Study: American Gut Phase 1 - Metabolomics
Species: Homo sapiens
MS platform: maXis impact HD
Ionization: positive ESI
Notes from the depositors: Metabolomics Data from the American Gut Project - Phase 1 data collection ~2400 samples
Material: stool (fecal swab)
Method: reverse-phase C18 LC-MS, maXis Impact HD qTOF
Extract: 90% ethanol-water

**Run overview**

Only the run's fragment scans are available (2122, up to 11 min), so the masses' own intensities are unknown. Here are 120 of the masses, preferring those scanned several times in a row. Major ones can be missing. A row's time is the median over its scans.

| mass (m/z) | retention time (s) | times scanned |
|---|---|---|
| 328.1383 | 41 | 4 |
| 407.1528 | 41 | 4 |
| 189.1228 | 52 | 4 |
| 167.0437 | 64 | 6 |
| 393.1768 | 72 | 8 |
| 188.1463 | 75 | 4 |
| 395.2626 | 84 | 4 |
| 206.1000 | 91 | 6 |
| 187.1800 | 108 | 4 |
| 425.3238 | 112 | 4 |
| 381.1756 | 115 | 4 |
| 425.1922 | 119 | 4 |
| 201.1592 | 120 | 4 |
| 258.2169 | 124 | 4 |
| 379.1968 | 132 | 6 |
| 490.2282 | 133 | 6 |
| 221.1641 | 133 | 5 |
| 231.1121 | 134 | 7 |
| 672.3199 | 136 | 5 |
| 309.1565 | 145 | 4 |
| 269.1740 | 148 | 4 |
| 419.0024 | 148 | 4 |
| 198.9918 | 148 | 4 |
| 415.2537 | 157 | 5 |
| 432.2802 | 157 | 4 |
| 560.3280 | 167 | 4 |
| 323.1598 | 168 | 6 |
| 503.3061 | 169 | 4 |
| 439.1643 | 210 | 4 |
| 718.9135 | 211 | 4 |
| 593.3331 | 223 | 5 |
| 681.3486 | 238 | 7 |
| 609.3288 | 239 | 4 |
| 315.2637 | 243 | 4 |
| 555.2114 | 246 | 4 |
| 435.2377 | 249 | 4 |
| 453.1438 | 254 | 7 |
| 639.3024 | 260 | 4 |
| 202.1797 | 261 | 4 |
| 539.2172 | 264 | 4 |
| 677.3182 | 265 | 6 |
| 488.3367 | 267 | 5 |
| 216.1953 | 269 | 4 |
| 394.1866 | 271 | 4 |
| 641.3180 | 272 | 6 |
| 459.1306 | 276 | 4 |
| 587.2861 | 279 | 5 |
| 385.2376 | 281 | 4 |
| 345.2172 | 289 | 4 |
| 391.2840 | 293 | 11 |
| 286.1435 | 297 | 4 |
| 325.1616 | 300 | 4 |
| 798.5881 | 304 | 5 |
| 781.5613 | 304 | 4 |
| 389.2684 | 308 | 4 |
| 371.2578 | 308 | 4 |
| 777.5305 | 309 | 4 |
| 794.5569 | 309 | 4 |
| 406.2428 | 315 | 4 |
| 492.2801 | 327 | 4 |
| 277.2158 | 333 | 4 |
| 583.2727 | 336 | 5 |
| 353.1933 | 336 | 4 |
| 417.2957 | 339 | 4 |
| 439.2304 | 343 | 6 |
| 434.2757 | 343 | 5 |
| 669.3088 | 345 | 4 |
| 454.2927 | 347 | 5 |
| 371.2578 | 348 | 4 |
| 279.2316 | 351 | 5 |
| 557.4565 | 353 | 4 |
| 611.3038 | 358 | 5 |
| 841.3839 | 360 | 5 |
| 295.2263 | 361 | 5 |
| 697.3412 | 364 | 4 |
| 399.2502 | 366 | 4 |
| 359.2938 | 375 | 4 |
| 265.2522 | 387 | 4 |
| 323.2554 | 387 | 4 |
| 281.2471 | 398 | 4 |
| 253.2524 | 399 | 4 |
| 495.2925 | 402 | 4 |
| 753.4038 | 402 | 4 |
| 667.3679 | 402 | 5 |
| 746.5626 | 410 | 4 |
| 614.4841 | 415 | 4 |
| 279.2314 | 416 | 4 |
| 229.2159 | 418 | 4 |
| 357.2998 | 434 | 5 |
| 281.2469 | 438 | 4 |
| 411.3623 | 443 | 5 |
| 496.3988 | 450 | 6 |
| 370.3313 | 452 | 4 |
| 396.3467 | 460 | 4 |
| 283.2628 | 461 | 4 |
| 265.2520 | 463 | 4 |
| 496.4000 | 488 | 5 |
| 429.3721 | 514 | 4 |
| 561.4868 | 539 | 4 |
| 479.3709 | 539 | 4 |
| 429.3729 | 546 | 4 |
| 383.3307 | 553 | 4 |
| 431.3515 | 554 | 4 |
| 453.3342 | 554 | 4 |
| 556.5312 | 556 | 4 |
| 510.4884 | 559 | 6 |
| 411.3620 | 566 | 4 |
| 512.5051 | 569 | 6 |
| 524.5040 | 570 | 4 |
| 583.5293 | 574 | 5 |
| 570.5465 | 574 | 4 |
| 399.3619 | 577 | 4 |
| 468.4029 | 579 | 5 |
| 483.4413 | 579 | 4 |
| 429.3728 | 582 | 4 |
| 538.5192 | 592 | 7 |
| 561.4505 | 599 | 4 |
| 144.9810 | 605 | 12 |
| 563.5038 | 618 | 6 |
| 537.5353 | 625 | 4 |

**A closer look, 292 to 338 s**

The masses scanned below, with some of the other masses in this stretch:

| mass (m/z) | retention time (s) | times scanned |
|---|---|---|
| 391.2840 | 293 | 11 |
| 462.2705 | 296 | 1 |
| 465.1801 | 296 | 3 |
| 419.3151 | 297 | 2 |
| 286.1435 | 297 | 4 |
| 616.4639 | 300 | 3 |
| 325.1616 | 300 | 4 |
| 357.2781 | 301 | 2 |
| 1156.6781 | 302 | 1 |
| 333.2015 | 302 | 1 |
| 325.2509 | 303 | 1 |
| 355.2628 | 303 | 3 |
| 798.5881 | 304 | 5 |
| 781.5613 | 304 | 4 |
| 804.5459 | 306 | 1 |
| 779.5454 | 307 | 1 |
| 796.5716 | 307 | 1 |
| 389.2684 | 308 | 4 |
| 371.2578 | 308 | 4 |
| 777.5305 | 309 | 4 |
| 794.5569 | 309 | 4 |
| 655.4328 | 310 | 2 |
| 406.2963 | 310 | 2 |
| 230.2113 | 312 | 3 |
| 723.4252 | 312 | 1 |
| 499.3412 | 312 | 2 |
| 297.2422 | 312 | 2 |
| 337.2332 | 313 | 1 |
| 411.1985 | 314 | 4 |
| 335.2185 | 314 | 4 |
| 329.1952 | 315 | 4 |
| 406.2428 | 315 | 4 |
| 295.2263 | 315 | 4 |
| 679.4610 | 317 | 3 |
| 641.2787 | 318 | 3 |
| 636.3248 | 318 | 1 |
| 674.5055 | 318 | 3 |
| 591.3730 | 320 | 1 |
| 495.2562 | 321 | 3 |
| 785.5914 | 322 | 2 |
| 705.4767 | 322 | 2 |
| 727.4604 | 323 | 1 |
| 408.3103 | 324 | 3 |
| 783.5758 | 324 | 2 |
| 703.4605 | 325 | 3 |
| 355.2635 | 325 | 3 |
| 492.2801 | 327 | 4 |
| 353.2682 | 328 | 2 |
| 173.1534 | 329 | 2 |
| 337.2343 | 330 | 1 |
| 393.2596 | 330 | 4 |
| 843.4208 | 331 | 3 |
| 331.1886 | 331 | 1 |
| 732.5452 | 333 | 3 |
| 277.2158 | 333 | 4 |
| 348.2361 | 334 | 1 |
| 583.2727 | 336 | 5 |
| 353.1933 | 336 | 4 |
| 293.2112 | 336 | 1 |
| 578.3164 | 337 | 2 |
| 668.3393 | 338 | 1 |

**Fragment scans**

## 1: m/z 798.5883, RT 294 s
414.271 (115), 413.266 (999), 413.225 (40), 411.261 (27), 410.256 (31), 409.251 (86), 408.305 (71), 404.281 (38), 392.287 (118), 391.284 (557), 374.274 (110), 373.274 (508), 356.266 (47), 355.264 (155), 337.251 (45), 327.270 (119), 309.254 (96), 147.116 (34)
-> Ion formula C48H80NO8+; adduct and structure open. This ion alone may not settle the call.
Peak assignments: m/z 327.270 C23H35O+ | m/z 337.251 C24H33O+ | m/z 355.264 C24H35O2+ | m/z 373.274 C24H37O3+ | m/z 391.284 C24H39O4+ | m/z 409.251 C30H33O+ | m/z 413.266 C26H37O4+

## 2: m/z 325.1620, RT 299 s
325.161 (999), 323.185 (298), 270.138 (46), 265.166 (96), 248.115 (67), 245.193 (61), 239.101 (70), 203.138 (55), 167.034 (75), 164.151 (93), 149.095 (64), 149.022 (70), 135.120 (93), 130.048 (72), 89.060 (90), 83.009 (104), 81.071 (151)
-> Best ion formula, uncertain: C15H26NaO6+. A better scan would help confirm this.

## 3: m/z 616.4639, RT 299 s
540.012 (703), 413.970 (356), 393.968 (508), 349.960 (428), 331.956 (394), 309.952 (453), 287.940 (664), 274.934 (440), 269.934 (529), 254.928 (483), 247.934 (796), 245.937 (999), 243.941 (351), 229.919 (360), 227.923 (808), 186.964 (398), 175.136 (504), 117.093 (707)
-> Best ion formula, uncertain: C30H66NO11+. A better scan would help confirm this. Much of the strong signal is not assigned to this ion.

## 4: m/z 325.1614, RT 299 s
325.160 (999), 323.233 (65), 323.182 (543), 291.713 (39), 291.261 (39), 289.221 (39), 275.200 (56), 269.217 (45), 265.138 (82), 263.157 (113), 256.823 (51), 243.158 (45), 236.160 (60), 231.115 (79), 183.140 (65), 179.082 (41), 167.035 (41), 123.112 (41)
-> Best ion formula, uncertain: C15H26NaO6+. A better scan would help confirm this.

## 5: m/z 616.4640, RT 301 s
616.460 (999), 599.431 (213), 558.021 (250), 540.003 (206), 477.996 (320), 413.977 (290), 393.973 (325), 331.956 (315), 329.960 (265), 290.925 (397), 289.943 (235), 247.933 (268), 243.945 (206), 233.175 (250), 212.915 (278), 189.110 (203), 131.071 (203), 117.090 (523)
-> Best ion formula, uncertain: C30H66NO11+. A better scan would help confirm this. Much of the strong signal is not assigned to this ion.

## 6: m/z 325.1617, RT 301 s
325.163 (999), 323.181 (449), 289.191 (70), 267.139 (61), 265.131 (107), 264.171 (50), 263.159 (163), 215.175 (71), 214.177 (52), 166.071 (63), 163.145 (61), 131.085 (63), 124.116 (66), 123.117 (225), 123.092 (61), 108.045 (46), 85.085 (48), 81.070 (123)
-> Best ion formula, uncertain: C15H26NaO6+. A better scan would help confirm this.

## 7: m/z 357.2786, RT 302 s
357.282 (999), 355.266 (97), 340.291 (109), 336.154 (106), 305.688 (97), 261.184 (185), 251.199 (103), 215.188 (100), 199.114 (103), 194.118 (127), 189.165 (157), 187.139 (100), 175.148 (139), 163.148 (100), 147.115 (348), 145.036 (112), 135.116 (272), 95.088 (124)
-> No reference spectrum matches. No formula scored well. By mass alone: 163.148 C12H19+, 135.116 C10H15+.

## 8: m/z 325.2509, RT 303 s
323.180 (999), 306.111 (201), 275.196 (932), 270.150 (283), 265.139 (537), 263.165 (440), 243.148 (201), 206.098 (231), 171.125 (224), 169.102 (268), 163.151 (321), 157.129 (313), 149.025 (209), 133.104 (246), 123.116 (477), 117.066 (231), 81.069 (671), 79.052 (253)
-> Best ion formula, uncertain: C23H33O+. Possibly formed in the source.

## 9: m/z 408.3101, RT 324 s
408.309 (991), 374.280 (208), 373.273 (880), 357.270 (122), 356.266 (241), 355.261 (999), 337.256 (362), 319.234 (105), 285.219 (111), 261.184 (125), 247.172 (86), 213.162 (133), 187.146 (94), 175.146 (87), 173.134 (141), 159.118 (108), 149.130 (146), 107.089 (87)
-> Ion formula C24H42NO4+; adduct and structure open. Class: Steroids and steroid derivatives.
Peak assignments: m/z 187.146 C14H19+ | m/z 213.162 C16H21+ | m/z 261.184 C17H25O2+ | m/z 355.261 C24H35O2+ (loss of 2 H2O + NH3) | m/z 373.273 C24H37O3+ (loss of H2O + NH3) | m/z 374.280 C24H38O3+• | m/z 408.309 precursor

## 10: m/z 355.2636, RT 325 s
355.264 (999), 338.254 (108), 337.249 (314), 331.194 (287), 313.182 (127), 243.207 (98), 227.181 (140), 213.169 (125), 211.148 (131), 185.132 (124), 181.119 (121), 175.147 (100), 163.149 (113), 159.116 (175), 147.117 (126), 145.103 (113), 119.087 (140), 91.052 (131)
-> Best ion formula, uncertain: C24H35O2+.

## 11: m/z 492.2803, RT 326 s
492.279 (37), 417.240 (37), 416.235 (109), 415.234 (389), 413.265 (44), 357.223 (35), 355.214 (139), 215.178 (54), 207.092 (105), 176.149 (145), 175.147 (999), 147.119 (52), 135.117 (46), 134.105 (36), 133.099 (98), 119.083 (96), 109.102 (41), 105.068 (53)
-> C23H42NO10+; most likely C23H38O10 as [M+NH4]+. No structure assigned. A better scan would help confirm this.
Peak assignments: m/z 109.102 C8H13+ | m/z 135.117 C10H15+ | m/z 175.147 C13H19+ | m/z 215.178 C16H23+ | m/z 355.214 C22H29NO3+• | m/z 492.279 precursor

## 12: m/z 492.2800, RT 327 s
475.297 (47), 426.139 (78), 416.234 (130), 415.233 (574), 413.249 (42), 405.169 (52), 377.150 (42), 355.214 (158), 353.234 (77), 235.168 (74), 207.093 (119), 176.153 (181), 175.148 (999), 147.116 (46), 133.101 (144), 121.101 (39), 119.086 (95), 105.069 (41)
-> C23H42NO10+; most likely C23H38O10 as [M+NH4]+. No structure assigned. Class: Carboxylic acids and derivatives.
Peak assignments: m/z 105.069 C8H9+ | m/z 119.086 C9H11+ | m/z 133.101 C10H13+ | m/z 147.116 C11H15+ | m/z 175.148 C13H19+ | m/z 235.168 C15H23O2+ | m/z 355.214 C22H29NO3+• | m/z 413.249 C22H37O7+ (loss of CH5NO3) | m/z 415.233 C21H35O8+ (loss of C2H7NO2)
Chance of each structure for C23H38O10 [M+NH4]+: (4,6,7,9-tetraacetyloxy-5-propyldecan-2-yl) acetate, CCCC(C(CC(C)OC(C)=O)OC(C)=O)C(OC(C)=O)C(CC(C)OC(C)=O)OC(C)=O: 9% | CCCC(CC(CC(CC(CC(C)OC(C)=O)OC(C)=O)OC(C)=O)OC(C)=O)OC(C)=O (in silico): 5% | something else: 86%

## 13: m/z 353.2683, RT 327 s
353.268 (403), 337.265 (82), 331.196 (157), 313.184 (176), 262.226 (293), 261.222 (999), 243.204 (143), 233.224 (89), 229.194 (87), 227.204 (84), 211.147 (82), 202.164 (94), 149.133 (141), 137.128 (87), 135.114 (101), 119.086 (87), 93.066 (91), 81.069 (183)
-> Ion formula C21H37O4+; adduct and structure open.
Peak assignments: m/z 81.069 C6H9+ | m/z 119.086 C9H11+ | m/z 233.224 C17H29+ | m/z 261.222 C18H29O+ (loss of C3H8O3) | m/z 353.268 precursor

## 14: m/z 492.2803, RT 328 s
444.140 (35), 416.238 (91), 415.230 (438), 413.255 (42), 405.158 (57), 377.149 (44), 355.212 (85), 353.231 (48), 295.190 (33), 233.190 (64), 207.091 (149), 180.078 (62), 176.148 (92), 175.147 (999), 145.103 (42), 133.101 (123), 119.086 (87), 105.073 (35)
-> C23H42NO10+; most likely C23H38O10 as [M+NH4]+. No structure assigned. Class: Carboxylic acids and derivatives.
Peak assignments: m/z 119.086 C9H11+ | m/z 133.101 C10H13+ | m/z 175.147 C13H19+ | m/z 233.190 C16H25O+ | m/z 353.231 C20H33O5+ | m/z 355.212 C19H31O6+ | m/z 415.230 C21H35O8+ (loss of C2H7NO2)
Chance of each structure for C23H38O10 [M+NH4]+: (4,6,7,9-tetraacetyloxy-5-propyldecan-2-yl) acetate, CCCC(C(CC(C)OC(C)=O)OC(C)=O)C(OC(C)=O)C(CC(C)OC(C)=O)OC(C)=O: 9% | CCCC(CC(CC(CC(CC(C)OC(C)=O)OC(C)=O)OC(C)=O)OC(C)=O)OC(C)=O (in silico): 5% | something else: 86%

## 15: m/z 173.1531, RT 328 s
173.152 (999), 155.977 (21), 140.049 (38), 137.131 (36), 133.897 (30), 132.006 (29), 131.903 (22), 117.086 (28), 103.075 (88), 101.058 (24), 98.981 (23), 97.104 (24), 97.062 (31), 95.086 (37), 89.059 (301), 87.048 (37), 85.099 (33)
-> C10H21O2+; most likely C10H20O2 as [M+H]+. No structure assigned.
Peak assignments: m/z 101.058 C5H9O2+ (loss of C5H12) | m/z 103.075 C5H11O2+ (loss of C5H10) | m/z 137.131 C10H17+ (loss of 2 H2O) | m/z 173.152 precursor
Chance of each structure for C10H20O2 [M+H]+: Capric acid, CCCCCCCCCC(=O)O: 39% | Hexyl butyrate, CCCCCCOC(=O)CCC: 4% | something else: 57%

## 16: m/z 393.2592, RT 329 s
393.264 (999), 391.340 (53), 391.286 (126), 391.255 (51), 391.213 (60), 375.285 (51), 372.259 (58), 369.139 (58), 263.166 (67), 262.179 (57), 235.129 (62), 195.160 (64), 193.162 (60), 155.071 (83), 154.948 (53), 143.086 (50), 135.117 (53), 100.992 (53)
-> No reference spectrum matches. No formula scored well. By mass alone: 135.117 C10H15+.

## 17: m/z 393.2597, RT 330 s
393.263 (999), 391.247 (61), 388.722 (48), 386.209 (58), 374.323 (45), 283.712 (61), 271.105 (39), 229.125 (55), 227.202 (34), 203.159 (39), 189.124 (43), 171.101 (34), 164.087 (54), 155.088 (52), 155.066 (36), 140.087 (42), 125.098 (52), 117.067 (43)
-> Best ion formula, uncertain: C21H38NaO5+. This ion alone may not settle the call.

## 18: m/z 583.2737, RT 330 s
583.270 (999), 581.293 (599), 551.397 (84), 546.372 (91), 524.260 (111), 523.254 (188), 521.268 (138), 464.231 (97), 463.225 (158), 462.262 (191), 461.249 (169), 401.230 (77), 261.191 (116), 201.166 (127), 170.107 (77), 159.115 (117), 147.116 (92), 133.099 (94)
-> Best ion formula, uncertain: C27H44NaO12+. A better scan would help confirm this.

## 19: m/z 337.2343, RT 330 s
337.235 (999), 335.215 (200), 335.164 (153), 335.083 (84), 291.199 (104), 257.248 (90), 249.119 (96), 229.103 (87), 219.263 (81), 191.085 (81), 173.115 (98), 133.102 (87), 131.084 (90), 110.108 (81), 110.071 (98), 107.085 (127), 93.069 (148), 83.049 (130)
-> Best ion formula, uncertain: C20H33O4+. A better scan would help confirm this.

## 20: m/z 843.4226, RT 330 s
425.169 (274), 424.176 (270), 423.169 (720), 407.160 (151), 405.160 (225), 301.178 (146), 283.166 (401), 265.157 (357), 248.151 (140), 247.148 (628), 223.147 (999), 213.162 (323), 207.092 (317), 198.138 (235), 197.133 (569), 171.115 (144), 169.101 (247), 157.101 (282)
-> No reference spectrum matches. No formula scored well. By mass alone: 169.101 C13H13+, 157.101 C12H13+.

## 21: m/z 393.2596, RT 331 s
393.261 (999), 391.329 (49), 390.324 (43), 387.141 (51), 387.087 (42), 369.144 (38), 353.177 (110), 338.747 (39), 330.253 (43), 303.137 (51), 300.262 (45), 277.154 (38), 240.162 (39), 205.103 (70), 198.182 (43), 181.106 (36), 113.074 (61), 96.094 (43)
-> Best ion formula, uncertain: C21H38NaO5+. This ion alone may not settle the call.

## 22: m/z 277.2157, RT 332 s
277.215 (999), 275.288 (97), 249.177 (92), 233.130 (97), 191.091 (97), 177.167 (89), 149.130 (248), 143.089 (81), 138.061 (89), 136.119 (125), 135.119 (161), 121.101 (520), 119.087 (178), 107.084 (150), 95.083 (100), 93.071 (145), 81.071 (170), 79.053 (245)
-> Ion formula C18H29O2+; adduct and structure open.

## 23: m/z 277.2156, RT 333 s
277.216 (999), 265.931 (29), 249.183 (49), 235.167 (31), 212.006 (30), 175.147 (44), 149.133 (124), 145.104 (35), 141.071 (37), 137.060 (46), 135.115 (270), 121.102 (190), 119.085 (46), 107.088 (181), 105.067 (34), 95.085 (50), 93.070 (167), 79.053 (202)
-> Ion formula C18H29O2+; adduct and structure open.
Peak assignments: m/z 79.053 C6H7+ | m/z 93.070 C7H9+ | m/z 95.085 C7H11+ | m/z 119.085 C9H11+ | m/z 121.102 C9H13+ | m/z 135.115 C10H15+ | m/z 137.060 C8H9O2+ | m/z 149.133 C11H17+ | m/z 175.147 C13H19+ | m/z 249.183 C16H25O2+ (loss of C2H4) | m/z 277.216 precursor

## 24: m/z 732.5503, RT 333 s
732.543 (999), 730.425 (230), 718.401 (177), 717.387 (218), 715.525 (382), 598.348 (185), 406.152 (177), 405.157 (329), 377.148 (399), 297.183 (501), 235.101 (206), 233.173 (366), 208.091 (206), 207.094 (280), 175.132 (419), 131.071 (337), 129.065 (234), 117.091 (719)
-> Best ion formula, uncertain: C36H78NO13+. A better scan would help confirm this.

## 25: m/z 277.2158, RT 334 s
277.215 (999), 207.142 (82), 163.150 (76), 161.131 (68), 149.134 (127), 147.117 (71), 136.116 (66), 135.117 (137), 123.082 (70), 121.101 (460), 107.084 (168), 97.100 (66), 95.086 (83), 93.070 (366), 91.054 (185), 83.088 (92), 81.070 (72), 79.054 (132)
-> Ion formula C18H29O2+; adduct and structure open.
Peak assignments: m/z 79.054 C6H7+ | m/z 81.070 C6H9+ | m/z 91.054 C7H7+ | m/z 93.070 C7H9+ | m/z 95.086 C7H11+ | m/z 97.100 C7H13+ | m/z 107.084 C8H11+ | m/z 121.101 C9H13+ | m/z 135.117 C10H15+ | m/z 147.117 C11H15+ | m/z 161.131 C12H17+ | m/z 277.215 precursor

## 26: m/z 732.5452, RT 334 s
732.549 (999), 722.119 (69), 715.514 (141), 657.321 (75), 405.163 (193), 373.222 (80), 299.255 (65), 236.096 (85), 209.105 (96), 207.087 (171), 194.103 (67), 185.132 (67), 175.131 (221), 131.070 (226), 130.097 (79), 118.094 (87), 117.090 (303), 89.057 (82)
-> Best ion formula, uncertain: C36H78NO13+. A better scan would help confirm this.

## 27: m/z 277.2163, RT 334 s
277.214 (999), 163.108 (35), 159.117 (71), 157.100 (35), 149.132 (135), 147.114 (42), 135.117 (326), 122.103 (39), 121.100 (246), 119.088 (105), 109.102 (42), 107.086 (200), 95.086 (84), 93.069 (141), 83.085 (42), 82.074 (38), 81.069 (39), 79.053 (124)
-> Ion formula C18H29O2+; adduct and structure open.
Peak assignments: m/z 79.053 C6H7+ | m/z 81.069 C6H9+ | m/z 83.085 C6H11+ | m/z 93.069 C7H9+ | m/z 95.086 C7H11+ | m/z 107.086 C8H11+ | m/z 109.102 C8H13+ | m/z 121.100 C9H13+ | m/z 135.117 C10H15+ | m/z 149.132 C11H17+ | m/z 159.117 C12H15+ | m/z 277.214 precursor

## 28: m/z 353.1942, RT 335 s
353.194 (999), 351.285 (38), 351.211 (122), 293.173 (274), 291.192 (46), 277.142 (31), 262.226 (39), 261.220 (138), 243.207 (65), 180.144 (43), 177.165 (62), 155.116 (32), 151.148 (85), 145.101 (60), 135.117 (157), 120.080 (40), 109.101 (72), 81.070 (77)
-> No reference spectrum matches. No formula scored well. Precursor loses C2H4O2 to 293.173. By mass alone: 151.148 C11H19+, 145.101 C11H13+, 135.117 C10H15+, 120.080 C8H10N+, 109.101 C8H13+, 81.070 C6H9+.

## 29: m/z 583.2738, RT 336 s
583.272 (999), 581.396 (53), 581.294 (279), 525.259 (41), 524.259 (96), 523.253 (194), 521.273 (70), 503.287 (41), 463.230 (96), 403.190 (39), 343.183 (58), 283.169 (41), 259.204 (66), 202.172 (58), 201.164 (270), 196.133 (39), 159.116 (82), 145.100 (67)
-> Best ion formula, uncertain: C27H44NaO12+. A better scan would help confirm this.
Peak assignments: m/z 145.100 C11H13+ | m/z 159.116 C12H15+ | m/z 201.164 C15H21+ | m/z 202.172 C15H22+• | m/z 283.169 C19H23O2+ | m/z 403.190 C17H32NaO9+ | m/z 521.273 C26H42NaO9+ (loss of CH2O3) | m/z 583.272 precursor

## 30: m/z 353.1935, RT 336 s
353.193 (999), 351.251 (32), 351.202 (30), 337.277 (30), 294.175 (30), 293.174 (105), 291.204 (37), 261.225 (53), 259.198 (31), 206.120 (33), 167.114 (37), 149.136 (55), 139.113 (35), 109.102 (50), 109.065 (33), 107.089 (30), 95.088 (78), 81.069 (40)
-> Best ion formula, uncertain: C17H30NaO6+. A better scan would help confirm this.

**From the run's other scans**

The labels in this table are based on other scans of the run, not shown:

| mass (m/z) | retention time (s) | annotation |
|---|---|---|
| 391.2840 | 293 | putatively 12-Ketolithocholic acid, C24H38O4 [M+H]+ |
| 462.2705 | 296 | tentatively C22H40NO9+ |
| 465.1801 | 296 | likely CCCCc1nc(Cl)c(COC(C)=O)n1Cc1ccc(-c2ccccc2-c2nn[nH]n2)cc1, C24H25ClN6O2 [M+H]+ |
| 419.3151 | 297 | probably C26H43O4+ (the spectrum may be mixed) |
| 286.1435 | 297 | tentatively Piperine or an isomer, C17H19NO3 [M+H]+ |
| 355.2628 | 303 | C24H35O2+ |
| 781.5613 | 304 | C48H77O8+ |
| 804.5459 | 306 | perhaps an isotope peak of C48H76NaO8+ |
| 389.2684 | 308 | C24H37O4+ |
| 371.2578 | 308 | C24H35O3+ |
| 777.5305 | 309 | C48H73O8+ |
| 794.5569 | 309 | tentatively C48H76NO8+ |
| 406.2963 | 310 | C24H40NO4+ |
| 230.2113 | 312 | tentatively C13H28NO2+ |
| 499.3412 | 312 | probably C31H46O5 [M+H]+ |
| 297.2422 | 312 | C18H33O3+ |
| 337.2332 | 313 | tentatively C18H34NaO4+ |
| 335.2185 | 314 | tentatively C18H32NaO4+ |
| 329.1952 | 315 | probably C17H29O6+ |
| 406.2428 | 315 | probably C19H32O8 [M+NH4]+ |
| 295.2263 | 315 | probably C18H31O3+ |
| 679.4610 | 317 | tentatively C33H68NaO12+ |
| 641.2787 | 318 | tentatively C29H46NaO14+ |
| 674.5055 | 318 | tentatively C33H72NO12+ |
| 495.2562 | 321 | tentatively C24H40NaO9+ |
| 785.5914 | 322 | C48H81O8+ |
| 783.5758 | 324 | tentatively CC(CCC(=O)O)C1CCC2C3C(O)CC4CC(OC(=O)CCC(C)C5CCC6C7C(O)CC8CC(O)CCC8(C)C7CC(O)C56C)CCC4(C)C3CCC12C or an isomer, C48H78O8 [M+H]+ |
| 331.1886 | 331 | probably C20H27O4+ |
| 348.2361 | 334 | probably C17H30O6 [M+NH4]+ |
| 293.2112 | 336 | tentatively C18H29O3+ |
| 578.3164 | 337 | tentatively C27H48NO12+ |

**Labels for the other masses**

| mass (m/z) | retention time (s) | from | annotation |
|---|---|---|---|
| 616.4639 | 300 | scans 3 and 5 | tentatively C30H66NO11+ (the spectrum may be mixed) |
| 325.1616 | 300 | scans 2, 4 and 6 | tentatively C15H26NaO6+ |
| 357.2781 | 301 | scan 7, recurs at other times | not assigned (perhaps background, or a peak's tail) |
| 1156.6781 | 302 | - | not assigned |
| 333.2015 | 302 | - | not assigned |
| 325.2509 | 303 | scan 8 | tentatively C23H33O+ |
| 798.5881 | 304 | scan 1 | probably C48H80NO8+ |
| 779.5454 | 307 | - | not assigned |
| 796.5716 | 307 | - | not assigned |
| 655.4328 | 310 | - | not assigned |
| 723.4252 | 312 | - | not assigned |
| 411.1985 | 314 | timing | probably [M+Na]+ of the molecule that gives 406.2428 (C19H32O8) |
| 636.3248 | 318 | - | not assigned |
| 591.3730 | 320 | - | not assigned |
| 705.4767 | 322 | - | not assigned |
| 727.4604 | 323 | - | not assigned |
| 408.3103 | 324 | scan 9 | C24H42NO4+ |
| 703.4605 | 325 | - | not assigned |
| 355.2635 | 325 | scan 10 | tentatively C24H35O2+ |
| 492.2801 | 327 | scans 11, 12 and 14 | probably C23H38O10 [M+NH4]+ |
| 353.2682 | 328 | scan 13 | C21H37O4+ |
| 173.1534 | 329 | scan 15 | probably C10H20O2 [M+H]+ |
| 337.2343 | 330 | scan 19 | tentatively C20H33O4+ |
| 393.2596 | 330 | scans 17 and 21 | tentatively C21H38NaO5+ |
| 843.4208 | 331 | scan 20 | not assigned |
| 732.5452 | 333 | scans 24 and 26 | tentatively C36H78NO13+ |
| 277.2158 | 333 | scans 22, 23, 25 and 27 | probably C18H29O2+ |
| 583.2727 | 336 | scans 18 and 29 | tentatively C27H44NaO12+ |
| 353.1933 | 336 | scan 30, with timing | probably [M+Na]+ of the molecule that gives 348.2361 (C17H30O6) |
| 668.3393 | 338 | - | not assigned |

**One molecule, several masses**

- At 315 s, 2 masses probably come from one molecule, C19H32O8: 406.2428 [M+NH4]+ and 411.1985 [M+Na]+.
- At 334 s, 2 masses probably come from one molecule, C17H30O6: 348.2361 [M+NH4]+ and 353.1933 [M+Na]+.